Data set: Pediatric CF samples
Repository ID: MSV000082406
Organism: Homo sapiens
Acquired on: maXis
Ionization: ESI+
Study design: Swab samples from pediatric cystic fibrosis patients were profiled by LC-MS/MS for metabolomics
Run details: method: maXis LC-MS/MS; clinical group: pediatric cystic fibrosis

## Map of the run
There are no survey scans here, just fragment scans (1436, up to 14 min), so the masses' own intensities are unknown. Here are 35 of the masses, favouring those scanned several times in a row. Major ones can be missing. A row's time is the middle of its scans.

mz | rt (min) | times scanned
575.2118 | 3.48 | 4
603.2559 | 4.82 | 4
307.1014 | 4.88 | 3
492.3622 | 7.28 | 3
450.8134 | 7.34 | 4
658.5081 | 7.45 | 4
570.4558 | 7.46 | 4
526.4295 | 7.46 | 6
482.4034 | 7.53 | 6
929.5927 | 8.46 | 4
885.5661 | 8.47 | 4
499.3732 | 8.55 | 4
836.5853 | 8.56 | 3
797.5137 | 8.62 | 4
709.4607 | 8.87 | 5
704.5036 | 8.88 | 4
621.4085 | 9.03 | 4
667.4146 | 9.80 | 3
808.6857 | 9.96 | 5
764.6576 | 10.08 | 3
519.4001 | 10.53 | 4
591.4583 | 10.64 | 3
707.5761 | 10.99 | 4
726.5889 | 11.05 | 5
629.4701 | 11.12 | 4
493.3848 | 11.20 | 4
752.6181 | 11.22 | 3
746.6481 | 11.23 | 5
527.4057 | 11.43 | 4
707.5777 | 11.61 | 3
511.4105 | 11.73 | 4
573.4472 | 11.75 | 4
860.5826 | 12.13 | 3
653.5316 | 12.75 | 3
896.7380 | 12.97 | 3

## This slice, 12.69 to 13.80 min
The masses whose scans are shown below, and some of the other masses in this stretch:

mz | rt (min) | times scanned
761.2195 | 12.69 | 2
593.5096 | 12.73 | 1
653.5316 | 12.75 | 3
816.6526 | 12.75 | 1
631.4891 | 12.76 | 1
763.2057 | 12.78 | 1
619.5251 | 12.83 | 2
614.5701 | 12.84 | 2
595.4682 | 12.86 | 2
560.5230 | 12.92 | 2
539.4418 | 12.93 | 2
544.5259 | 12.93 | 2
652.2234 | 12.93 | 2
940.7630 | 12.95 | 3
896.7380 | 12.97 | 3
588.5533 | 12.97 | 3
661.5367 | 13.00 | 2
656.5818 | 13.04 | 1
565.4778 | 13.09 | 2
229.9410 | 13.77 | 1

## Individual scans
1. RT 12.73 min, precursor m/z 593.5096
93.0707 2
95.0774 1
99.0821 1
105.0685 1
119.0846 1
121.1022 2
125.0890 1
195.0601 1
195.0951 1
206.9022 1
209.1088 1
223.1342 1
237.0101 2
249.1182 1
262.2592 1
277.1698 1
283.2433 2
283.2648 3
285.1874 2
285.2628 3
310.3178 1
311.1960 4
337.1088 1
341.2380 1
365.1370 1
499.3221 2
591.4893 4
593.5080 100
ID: Best ion formula, uncertain: C35H70NaO5+. This ion alone may not settle the call.

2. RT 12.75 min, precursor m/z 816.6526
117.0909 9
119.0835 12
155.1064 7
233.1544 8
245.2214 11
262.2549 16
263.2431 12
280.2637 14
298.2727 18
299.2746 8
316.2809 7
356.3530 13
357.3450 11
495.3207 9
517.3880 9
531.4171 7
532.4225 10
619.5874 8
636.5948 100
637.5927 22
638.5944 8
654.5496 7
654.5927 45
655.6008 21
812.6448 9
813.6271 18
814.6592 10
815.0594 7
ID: Best ion formula, uncertain: C46H90NO10+.

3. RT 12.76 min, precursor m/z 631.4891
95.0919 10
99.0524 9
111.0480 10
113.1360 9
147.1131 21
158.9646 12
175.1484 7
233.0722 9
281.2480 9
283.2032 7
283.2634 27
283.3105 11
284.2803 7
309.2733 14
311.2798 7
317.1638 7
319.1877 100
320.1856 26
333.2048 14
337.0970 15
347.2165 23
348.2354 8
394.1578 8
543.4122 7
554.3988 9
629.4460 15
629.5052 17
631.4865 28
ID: Best ion formula, uncertain: C37H68NaO6+. This ion alone may not settle the call. Confidence 0.73.
Peaks: 631.4865: precursor; 347.2165: C19H32NaO4+; 333.2048: C20H29O4+; 319.1877: C17H28NaO4+; 283.2634: C18H35O2+; 283.2032: C18H28NaO+; 281.2480: C18H33O2+; 175.1484: C13H19+

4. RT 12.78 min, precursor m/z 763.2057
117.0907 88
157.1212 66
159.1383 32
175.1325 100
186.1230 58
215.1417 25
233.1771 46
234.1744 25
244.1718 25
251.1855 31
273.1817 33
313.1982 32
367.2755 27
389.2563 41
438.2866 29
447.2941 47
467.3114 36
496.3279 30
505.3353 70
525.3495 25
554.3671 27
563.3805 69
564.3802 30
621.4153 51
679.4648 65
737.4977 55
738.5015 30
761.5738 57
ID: Fragments with one fitting formula: 159.1383 C9H19O2+, 117.0907 C6H13O2+. Formula: undetermined. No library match.

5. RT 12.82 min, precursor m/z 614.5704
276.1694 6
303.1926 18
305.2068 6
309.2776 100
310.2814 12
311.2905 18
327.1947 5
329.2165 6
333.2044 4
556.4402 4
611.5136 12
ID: Ion C37H76NO5+, likely [M+NH4]+ of C37H72O5; structure open. A better scan would help confirm this. Confidence 0.91.
Peaks: 309.2776: C20H37O2+

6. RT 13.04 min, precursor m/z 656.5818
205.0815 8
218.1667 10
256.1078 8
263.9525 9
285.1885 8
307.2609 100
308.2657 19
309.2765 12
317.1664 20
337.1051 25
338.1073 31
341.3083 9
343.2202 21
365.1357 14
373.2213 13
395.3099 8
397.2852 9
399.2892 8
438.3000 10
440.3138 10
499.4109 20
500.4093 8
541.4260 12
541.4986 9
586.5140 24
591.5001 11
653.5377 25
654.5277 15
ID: Ion formula C39H78NO6+; adduct and structure open. A better scan would help confirm this.

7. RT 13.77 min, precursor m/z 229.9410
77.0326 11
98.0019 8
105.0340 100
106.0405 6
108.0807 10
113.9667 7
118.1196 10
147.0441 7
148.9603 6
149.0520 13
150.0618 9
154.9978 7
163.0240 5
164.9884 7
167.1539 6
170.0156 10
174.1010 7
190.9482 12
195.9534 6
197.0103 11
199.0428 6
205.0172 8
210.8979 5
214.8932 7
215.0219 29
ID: Formula: undetermined. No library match.

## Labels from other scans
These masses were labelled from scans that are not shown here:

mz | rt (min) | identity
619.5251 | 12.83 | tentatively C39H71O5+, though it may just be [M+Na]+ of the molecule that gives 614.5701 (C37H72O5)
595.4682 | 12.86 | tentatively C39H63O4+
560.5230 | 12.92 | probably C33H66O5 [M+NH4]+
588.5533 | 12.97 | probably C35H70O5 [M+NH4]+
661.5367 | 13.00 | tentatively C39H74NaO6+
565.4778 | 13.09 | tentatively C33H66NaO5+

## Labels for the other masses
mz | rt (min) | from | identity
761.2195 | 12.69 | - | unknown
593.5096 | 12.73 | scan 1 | tentatively C35H70NaO5+
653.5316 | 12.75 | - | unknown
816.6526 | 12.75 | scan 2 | tentatively C46H90NO10+
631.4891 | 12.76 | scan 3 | tentatively C37H68NaO6+
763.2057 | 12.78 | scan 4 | unknown
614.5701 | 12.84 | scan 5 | probably C37H72O5 [M+NH4]+
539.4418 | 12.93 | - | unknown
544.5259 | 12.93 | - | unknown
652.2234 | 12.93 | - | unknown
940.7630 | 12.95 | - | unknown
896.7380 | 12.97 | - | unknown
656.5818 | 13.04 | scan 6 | probably C39H78NO6+
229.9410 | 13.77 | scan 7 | unknown